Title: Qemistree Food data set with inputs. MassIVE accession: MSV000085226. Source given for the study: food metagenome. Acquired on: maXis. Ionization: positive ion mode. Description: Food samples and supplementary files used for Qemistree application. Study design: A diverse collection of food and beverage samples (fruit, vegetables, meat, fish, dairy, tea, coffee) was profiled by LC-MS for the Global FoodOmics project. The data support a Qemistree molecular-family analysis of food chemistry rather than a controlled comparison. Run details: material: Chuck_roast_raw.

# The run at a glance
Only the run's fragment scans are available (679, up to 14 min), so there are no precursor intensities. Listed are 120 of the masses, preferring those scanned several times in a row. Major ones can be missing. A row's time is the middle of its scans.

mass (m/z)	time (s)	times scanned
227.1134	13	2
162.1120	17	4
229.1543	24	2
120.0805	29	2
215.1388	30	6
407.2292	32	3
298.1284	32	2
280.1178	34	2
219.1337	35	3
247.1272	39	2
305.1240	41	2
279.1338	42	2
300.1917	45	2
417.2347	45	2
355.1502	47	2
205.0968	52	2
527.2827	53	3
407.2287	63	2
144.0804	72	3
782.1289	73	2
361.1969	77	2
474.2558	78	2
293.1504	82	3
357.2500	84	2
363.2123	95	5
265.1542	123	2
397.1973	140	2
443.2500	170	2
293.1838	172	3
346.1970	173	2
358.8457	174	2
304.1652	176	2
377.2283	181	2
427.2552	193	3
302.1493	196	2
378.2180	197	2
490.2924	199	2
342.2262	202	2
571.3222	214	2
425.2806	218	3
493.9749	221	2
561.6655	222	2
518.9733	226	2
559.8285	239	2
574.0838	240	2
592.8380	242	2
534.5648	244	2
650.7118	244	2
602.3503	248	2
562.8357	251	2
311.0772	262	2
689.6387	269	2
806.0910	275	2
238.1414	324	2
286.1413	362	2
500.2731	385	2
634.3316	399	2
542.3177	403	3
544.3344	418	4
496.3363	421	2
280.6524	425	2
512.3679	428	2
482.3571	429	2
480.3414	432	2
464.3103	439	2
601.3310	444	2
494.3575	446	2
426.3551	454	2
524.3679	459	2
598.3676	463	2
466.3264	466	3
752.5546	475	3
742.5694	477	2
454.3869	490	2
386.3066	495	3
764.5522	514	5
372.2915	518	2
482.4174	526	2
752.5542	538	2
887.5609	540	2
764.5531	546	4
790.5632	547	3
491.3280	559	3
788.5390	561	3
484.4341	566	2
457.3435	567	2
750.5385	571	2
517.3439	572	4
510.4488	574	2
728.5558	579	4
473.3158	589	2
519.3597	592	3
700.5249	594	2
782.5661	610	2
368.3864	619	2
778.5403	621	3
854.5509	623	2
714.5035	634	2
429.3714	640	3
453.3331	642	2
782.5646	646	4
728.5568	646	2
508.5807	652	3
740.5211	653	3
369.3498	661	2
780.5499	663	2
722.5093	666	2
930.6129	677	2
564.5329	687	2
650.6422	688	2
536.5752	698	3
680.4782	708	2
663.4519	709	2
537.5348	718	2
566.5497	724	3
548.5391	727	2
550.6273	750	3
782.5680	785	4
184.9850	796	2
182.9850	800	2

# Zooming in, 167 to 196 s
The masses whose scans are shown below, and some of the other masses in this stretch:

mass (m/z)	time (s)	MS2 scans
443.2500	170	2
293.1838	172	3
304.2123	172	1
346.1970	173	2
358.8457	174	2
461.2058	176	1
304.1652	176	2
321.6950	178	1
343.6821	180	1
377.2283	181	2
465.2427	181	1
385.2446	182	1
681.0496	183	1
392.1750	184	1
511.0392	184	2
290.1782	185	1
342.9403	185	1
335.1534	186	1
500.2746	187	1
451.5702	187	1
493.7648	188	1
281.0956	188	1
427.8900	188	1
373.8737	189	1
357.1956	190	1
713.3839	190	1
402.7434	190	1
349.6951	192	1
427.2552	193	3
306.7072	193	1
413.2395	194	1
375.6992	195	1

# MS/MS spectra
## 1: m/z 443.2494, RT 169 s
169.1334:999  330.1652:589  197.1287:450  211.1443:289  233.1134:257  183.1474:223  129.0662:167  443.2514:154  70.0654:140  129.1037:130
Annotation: C20H35N4O7+; most likely C20H34N4O7 as [M+H]+. No structure assigned. Confidence 0.87.
Peak assignments: 443.2514 C20H35N4O7+ precursor | 233.1134 C9H17N2O5+ | 211.1443 C11H19N2O2+ | 197.1287 C10H17N2O2+ | 183.1474 C10H19N2O+ | 169.1334 C9H17N2O+ | 129.0662 C5H9N2O2+ | 70.0654 C4H8N+
Possible structures for C20H34N4O7 [M+H]+ (probability): CCC(C)C(N)C(=O)N1CCCC1C(=O)NC(C(=O)NC(CC(=O)O)C(=O)O)C(C)C (in silico) 0.08 | CC(C)CC(N)C(=O)N1CCCC1C(=O)NC(C(=O)NC(CC(=O)O)C(=O)O)C(C)C (in silico) 0.05 | none of these 0.87

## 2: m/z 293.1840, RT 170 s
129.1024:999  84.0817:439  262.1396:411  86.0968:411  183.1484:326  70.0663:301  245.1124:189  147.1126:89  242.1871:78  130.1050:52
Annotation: Small ions: 86.0968 C5H12N+, 84.0817 C5H10N+, 70.0663 C4H8N+. Possible markers: 86.0968 (leucine or isoleucine immonium), 84.0817 (lysine or pipecolate immonium), 70.0663 (proline immonium). No formula scored well. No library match.

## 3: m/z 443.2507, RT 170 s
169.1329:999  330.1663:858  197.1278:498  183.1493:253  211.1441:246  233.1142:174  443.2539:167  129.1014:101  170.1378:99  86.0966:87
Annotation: C20H35N4O7+; most likely C20H34N4O7 as [M+H]+. No structure assigned. Confidence 0.89.
Peak assignments: 211.1441 C11H19N2O2+ | 197.1278 C10H17N2O2+ | 183.1493 C10H19N2O+ | 169.1329 C9H17N2O+ | 129.1014 C6H13N2O+ | 86.0966 C5H12N+
Possible structures for C20H34N4O7 [M+H]+ (probability): CCC(C)C(N)C(=O)N1CCCC1C(=O)NC(C(=O)NC(CC(=O)O)C(=O)O)C(C)C (in silico) 0.08 | CC(C)CC(N)C(=O)N1CCCC1C(=O)NC(C(=O)NC(CC(=O)O)C(=O)O)C(C)C (in silico) 0.05 | none of these 0.87

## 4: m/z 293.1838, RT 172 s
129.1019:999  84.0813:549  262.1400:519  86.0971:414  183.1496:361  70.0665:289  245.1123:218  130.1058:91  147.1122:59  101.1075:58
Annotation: Mass differences fit CH5N to 262.1400. Ranked ion formulas (unconfirmed): C16H25N2O3+ 0.58. The first would be C16H24N2O3 as [M+H]+. If C16H25N2O3+: peaks explained: 262.1400 C15H20NO3+, 183.1496 C10H19N2O+, 147.1122 C6H15N2O2+, 129.1019 C6H13N2O+, 101.1075 C5H13N2+, 86.0971 C5H12N+, 84.0813 C5H10N+, 70.0665 C4H8N+. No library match.

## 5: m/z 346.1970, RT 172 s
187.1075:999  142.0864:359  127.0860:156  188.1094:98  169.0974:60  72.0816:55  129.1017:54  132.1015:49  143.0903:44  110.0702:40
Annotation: [M+H]+ of C15H27N3O6; a weak lead is Asp-Val-Leu, CC(C)CC(NC(=O)C(NC(=O)C(N)CC(=O)O)C(C)C)C(=O)O or something close to it. Confidence 0.51.
Peak assignments: 187.1075 C8H15N2O3+ (loss of C7H13NO3) | 169.0974 C8H13N2O2+ (loss of C7H15NO4) | 142.0864 C7H12NO2+ | 132.1015 C6H14NO2+ | 129.1017 C6H13N2O+ | 127.0860 C6H11N2O+ | 72.0816 C4H10N+
Possible structures for C15H27N3O6 [M+H]+ (probability): Asp-Val-Leu, CC(C)CC(NC(=O)C(NC(=O)C(N)CC(=O)O)C(C)C)C(=O)O 0.18 | Asp-Val-Ile, CCC(C)C(NC(=O)C(NC(=O)C(N)CC(=O)O)C(C)C)C(=O)O 0.08 | none of these 0.74

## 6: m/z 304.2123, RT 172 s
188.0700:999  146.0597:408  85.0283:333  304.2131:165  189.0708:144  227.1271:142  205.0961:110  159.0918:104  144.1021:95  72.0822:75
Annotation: Small ions: 72.0822 C4H10N+. No formula scored well. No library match.

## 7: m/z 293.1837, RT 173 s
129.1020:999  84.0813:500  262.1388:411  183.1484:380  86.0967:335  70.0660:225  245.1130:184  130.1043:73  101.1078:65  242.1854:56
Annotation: Small ions: 101.1078 C5H13N2+, 86.0967 C5H12N+, 84.0813 C5H10N+, 70.0660 C4H8N+. Possible markers: 86.0967 (leucine or isoleucine immonium), 84.0813 (lysine or pipecolate immonium), 70.0660 (proline immonium). No formula scored well. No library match.

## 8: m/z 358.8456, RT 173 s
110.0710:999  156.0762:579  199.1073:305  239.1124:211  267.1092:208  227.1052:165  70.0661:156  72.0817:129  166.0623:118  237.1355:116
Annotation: Small ions: 72.0817 C4H10N+, 70.0661 C4H8N+. Possible markers: 70.0661 (proline immonium). No formula scored well. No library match.

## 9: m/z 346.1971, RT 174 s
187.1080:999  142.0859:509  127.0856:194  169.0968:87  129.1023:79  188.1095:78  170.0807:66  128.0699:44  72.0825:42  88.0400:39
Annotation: [M+H]+ of C15H27N3O6; a weak lead is Asp-Val-Leu, CC(C)CC(NC(=O)C(NC(=O)C(N)CC(=O)O)C(C)C)C(=O)O or something close to it. Confidence 0.51.
Peak assignments: 187.1080 C8H15N2O3+ (loss of C7H13NO3) | 170.0807 C8H12NO3+ (loss of C7H16N2O3) | 169.0968 C8H13N2O2+ (loss of C7H15NO4) | 142.0859 C7H12NO2+ | 129.1023 C6H13N2O+ | 128.0699 C6H10NO2+ | 127.0856 C6H11N2O+
Possible structures for C15H27N3O6 [M+H]+ (probability): Asp-Val-Leu, CC(C)CC(NC(=O)C(NC(=O)C(N)CC(=O)O)C(C)C)C(=O)O 0.18 | Asp-Val-Ile, CCC(C)C(NC(=O)C(NC(=O)C(N)CC(=O)O)C(C)C)C(=O)O 0.08 | none of these 0.74

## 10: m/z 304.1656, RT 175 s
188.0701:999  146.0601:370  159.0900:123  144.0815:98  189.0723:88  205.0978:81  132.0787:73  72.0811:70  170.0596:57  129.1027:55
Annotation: [M+H]+ of C16H21N3O3; a weak lead is Val-trp, CC(C)C(N)C(=O)NC(Cc1c[nH]c2ccccc12)C(=O)O or something close to it. Confidence 0.62.
Peak assignments: 205.0978 C11H13N2O2+ (loss of C5H9NO) | 188.0701 C11H10NO2+ (loss of C5H12N2O) | 170.0596 C11H8NO+ (loss of C5H14N2O2) | 159.0900 C10H11N2+ (loss of C6H11NO3) | 146.0601 C9H8NO+ (loss of C7H14N2O2) | 144.0815 C10H10N+ (loss of C6H12N2O3) | 132.0787 C9H10N+ (loss of C7H12N2O3) | 129.1027 C6H13N2O+ (loss of C10H9NO2) | 72.0811 C4H10N+

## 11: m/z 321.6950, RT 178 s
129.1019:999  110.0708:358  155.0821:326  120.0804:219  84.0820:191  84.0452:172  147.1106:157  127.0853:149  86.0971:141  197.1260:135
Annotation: Small ions: 86.0971 C5H12N+, 84.0820 C5H10N+, 84.0452 C4H6NO+. Possible markers: 84.0820 (lysine or pipecolate immonium), 84.0452 (glutamate or glutamine fragment). No formula scored well. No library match.

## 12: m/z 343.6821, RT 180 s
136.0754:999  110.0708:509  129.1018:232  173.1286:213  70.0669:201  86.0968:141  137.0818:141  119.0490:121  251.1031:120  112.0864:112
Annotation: Small ions: 86.0968 C5H12N+. No formula scored well. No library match.

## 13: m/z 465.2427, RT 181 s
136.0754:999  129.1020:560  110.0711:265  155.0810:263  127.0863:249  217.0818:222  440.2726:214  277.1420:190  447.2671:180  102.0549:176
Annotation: Small ions: 102.0549 C4H8NO2+. No formula scored well. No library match.

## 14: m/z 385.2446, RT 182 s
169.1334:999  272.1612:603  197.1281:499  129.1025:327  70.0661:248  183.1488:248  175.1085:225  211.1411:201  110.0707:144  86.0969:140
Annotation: C18H33N4O5+; most likely C18H32N4O5 as [M+H]+. No structure assigned. Confidence 0.95.
Peak assignments: 197.1281 C10H17N2O2+ (loss of C8H16N2O3) | 183.1488 C10H19N2O+ | 175.1085 C7H15N2O3+ | 169.1334 C9H17N2O+ | 129.1025 C6H13N2O+ | 110.0707 C5H8N3+ | 86.0969 C5H12N+ | 70.0661 C4H8N+
Possible structures for C18H32N4O5 [M+H]+ (probability): CCC(C)C(N)C(=O)N1CCCC1C(=O)NC(C(=O)NCC(=O)O)C(C)C (in silico) 0.07 | CC(C)CC(N)C(=O)N1CCCC1C(=O)NC(C(=O)NCC(=O)O)C(C)C (in silico) 0.04 | none of these 0.89

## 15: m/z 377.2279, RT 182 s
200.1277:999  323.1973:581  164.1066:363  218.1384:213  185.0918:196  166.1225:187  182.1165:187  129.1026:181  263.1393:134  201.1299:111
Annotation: C17H33N2O7+; most likely C17H32N2O7 as [M+H]+. No structure assigned. Confidence 0.79.
Peak assignments: 323.1973 C17H27N2O4+ (loss of 3 H2O) | 263.1393 C14H19N2O3+ | 218.1384 C10H20NO4+ (loss of C7H13NO3) | 200.1277 C10H18NO3+ (loss of C7H15NO4) | 185.0918 C8H13N2O3+ (loss of C9H20O4) | 182.1165 C10H16NO2+ (loss of C7H17NO5) | 166.1225 C10H16NO+ | 164.1066 C10H14NO+ | 129.1026 C6H13N2O+

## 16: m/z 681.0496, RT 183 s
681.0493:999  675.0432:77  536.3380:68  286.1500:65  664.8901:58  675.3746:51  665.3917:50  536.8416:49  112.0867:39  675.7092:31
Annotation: No formula scored well. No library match.

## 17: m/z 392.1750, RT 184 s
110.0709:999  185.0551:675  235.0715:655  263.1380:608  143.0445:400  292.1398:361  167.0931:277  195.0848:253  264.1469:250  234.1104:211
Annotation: No formula scored well. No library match.

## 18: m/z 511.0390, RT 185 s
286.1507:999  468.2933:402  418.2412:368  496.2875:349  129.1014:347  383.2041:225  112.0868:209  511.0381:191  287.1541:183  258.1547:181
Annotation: No formula scored well. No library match.

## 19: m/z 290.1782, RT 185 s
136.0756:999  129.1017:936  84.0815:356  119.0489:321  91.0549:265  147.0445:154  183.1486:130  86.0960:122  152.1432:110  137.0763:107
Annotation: Small ions: 86.0960 C5H12N+, 84.0815 C5H10N+. Possible markers: 84.0815 (lysine or pipecolate immonium). No formula scored well. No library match.

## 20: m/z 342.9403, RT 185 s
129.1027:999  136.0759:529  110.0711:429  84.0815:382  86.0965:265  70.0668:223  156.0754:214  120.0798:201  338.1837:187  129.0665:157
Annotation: Small ions: 86.0965 C5H12N+, 84.0815 C5H10N+, 70.0668 C4H8N+. Possible markers: 86.0965 (leucine or isoleucine immonium), 84.0815 (lysine or pipecolate immonium), 70.0668 (proline immonium). No formula scored well. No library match.

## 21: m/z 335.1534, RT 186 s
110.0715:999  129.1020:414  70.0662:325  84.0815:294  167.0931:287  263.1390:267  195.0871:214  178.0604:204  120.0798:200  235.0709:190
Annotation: Small ions: 84.0815 C5H10N+, 70.0662 C4H8N+. Possible markers: 84.0815 (lysine or pipecolate immonium), 70.0662 (proline immonium). No formula scored well. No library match.

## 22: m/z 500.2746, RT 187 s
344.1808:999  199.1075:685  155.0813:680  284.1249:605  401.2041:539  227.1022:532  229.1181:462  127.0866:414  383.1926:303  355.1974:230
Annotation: C22H38N5O8+; most likely C22H37N5O8 as [M+H]+. No structure assigned. Confidence 0.96.
Peak assignments: 401.2041 C17H29N4O7+ (loss of C5H9NO) | 383.1926 C17H27N4O6+ (loss of C5H11NO2) | 284.1249 C12H18N3O5+ | 229.1181 C10H17N2O4+ | 227.1022 C10H15N2O4+ | 199.1075 C9H15N2O3+ | 155.0813 C7H11N2O2+ | 127.0866 C6H11N2O+
Possible structures for C22H37N5O8 [M+H]+ (probability): CC(C)C(N)C(=O)NCC(=O)N1CCCC1C(=O)NC(CCC(=O)O)C(=O)NC(C(=O)O)C(C)C (in silico) 0.18 | none of these 0.82

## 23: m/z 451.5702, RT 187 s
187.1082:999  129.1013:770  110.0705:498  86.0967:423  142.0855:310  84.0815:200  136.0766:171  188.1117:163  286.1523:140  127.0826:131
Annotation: Small ions: 86.0967 C5H12N+, 84.0815 C5H10N+. Possible markers: 86.0967 (leucine or isoleucine immonium), 84.0815 (lysine or pipecolate immonium). No formula scored well. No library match.

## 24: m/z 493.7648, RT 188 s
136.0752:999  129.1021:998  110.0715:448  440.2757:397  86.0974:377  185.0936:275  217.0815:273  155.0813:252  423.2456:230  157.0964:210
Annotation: Small ions: 86.0974 C5H12N+. Possible markers: 86.0974 (leucine or isoleucine immonium). No formula scored well. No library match.

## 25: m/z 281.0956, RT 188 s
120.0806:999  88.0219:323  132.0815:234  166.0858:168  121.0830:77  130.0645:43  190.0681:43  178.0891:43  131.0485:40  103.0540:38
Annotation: Likely 3-phenyl-2-(1,3-thiazolidine-4-carbonylamino)propanoic acid, O=C(O)C(Cc1ccccc1)NC(=O)C1CSCN1 or a close isomer (C13H16N2O3S, [M+H]+). Confidence 0.72.
Peak assignments: 190.0681 C11H12NS+ (loss of C2H5NO3) | 166.0858 C9H12NO2+ (loss of C4H5NOS) | 132.0815 C9H10N+ (loss of C4H7NO3S) | 130.0645 C9H8N+ (loss of C4H9NO3S) | 120.0806 C8H10N+ (loss of C5H7NO3S) | 88.0219 C3H6NS+ (loss of C10H11NO3)

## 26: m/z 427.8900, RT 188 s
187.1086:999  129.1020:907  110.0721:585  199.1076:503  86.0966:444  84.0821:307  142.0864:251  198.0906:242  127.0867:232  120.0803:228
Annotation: Small ions: 86.0966 C5H12N+, 84.0821 C5H10N+. Possible markers: 86.0966 (leucine or isoleucine immonium), 84.0821 (lysine or pipecolate immonium). No formula scored well. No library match.

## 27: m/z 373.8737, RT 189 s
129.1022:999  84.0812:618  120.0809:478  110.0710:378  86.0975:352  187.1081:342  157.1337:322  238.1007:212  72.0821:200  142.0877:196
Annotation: Small ions: 86.0975 C5H12N+, 84.0812 C5H10N+, 72.0821 C4H10N+. Possible markers: 86.0975 (leucine or isoleucine immonium), 84.0812 (lysine or pipecolate immonium). No formula scored well. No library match.

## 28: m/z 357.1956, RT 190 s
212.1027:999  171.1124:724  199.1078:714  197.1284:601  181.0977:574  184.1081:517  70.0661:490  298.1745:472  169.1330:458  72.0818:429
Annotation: Small ions: 72.0818 C4H10N+, 70.0661 C4H8N+. Possible markers: 70.0661 (proline immonium). No formula scored well. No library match.

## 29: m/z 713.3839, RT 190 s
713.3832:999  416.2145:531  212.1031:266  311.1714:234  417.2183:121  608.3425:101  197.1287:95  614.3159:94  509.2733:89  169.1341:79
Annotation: C31H53N8O11+; most likely C31H52N8O11 as [M+H]+. No structure assigned. Confidence 0.91. Likely class: Peptidomimetics.
Peak assignments: 713.3832 C31H53N8O11+ precursor | 614.3159 C26H44N7O10+ (loss of C5H9NO) | 212.1031 C9H14N3O3+ | 197.1287 C10H17N2O2+ | 169.1341 C9H17N2O+
Possible structures for C31H52N8O11 [M+H]+ (probability): CC(C)C(N)C(=O)N1CCCC1C(=O)NC(C(=O)N1CCCC1C(=O)NC(CC(N)=O)C(=O)NC(C(=O)NC(CO)C(=O)O)C(C)C)C(C)O (in silico) 0.15 | none of these 0.85

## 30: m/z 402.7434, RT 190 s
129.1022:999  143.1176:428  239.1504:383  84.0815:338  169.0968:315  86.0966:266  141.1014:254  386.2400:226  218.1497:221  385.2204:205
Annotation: Small ions: 86.0966 C5H12N+, 84.0815 C5H10N+. Possible markers: 86.0966 (leucine or isoleucine immonium), 84.0815 (lysine or pipecolate immonium). No formula scored well. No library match.

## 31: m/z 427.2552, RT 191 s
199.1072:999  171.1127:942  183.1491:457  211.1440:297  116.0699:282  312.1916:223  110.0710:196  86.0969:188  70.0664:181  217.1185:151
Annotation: C20H35N4O6+; most likely C20H34N4O6 as [M+H]+. No structure assigned. Confidence 0.98.
Peak assignments: 312.1916 C15H26N3O4+ (loss of C5H9NO2) | 217.1185 C9H17N2O4+ | 211.1440 C11H19N2O2+ | 199.1072 C9H15N2O3+ | 183.1491 C10H19N2O+ | 171.1127 C8H15N2O2+ | 116.0699 C5H10NO2+ | 110.0710 C5H8N3+ | 86.0969 C5H12N+ | 70.0664 C4H8N+
Possible structures for C20H34N4O6 [M+H]+ (probability): CCC(C)C(NC(=O)C1CCCN1C(=O)C(N)C(C)O)C(=O)N1CCCC1C(=O)O (in silico) 0.07 | CC(C)CC(NC(=O)C1CCCN1C(=O)C(N)C(C)O)C(=O)N1CCCC1C(=O)O (in silico) 0.06 | none of these 0.87

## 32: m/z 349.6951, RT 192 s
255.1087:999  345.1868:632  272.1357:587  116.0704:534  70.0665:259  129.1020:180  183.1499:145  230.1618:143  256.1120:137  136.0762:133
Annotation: Small ions: 116.0704 C5H10NO2+, 70.0665 C4H8N+. Possible markers: 70.0665 (proline immonium). No formula scored well. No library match.

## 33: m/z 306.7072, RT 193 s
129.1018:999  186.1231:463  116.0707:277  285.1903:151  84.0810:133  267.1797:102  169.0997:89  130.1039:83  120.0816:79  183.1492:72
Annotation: Small ions: 84.0810 C5H10N+. No formula scored well. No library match.

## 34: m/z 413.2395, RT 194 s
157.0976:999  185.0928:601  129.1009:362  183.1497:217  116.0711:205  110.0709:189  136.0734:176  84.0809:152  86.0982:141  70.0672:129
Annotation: C19H33N4O6+; most likely C19H32N4O6 as [M+H]+. No structure assigned. Confidence 0.93. Likely class: Polypeptides.
Peak assignments: 185.0928 C8H13N2O3+ | 183.1497 C10H19N2O+ | 157.0976 C7H13N2O2+ | 129.1009 C6H13N2O+ | 116.0711 C5H10NO2+ | 110.0709 C5H8N3+ | 84.0809 C5H10N+
Possible structures for C19H32N4O6 [M+H]+ (probability): CC(C)CC(NC(=O)C1CCCN1C(=O)C(N)CO)C(=O)N1CCCC1C(=O)O (in silico) 0.08 | CCC(C)C(NC(=O)C1CCCN1C(=O)C(N)CO)C(=O)N1CCCC1C(=O)O (in silico) 0.08 | none of these 0.84

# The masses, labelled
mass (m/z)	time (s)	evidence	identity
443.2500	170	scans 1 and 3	probably C20H34N4O7 [M+H]+
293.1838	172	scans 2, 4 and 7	unknown
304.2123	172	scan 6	unknown
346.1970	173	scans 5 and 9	tentatively Asp-Val-Leu or an isomer, C15H27N3O6 [M+H]+
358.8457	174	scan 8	unknown
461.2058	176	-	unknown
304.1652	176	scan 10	tentatively Val-trp or an isomer, C16H21N3O3 [M+H]+
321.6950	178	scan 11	unknown
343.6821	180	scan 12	unknown
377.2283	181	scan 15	probably C17H32N2O7 [M+H]+
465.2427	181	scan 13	unknown
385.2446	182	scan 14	probably C18H32N4O5 [M+H]+
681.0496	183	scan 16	unknown
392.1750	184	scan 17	unknown
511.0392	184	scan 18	unknown
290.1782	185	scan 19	unknown
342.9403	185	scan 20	unknown
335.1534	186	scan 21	unknown
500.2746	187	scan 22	probably C22H37N5O8 [M+H]+
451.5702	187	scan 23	unknown
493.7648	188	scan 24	unknown
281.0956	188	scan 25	likely 3-phenyl-2-(1,3-thiazolidine-4-carbonylamino)propanoic acid or an isomer, C13H16N2O3S [M+H]+
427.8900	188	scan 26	unknown
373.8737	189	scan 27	unknown
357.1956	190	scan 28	unknown
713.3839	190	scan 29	probably C31H52N8O11 [M+H]+
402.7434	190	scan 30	unknown
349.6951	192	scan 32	unknown
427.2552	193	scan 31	probably C20H34N4O6 [M+H]+
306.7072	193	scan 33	unknown
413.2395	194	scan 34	probably C19H32N4O6 [M+H]+
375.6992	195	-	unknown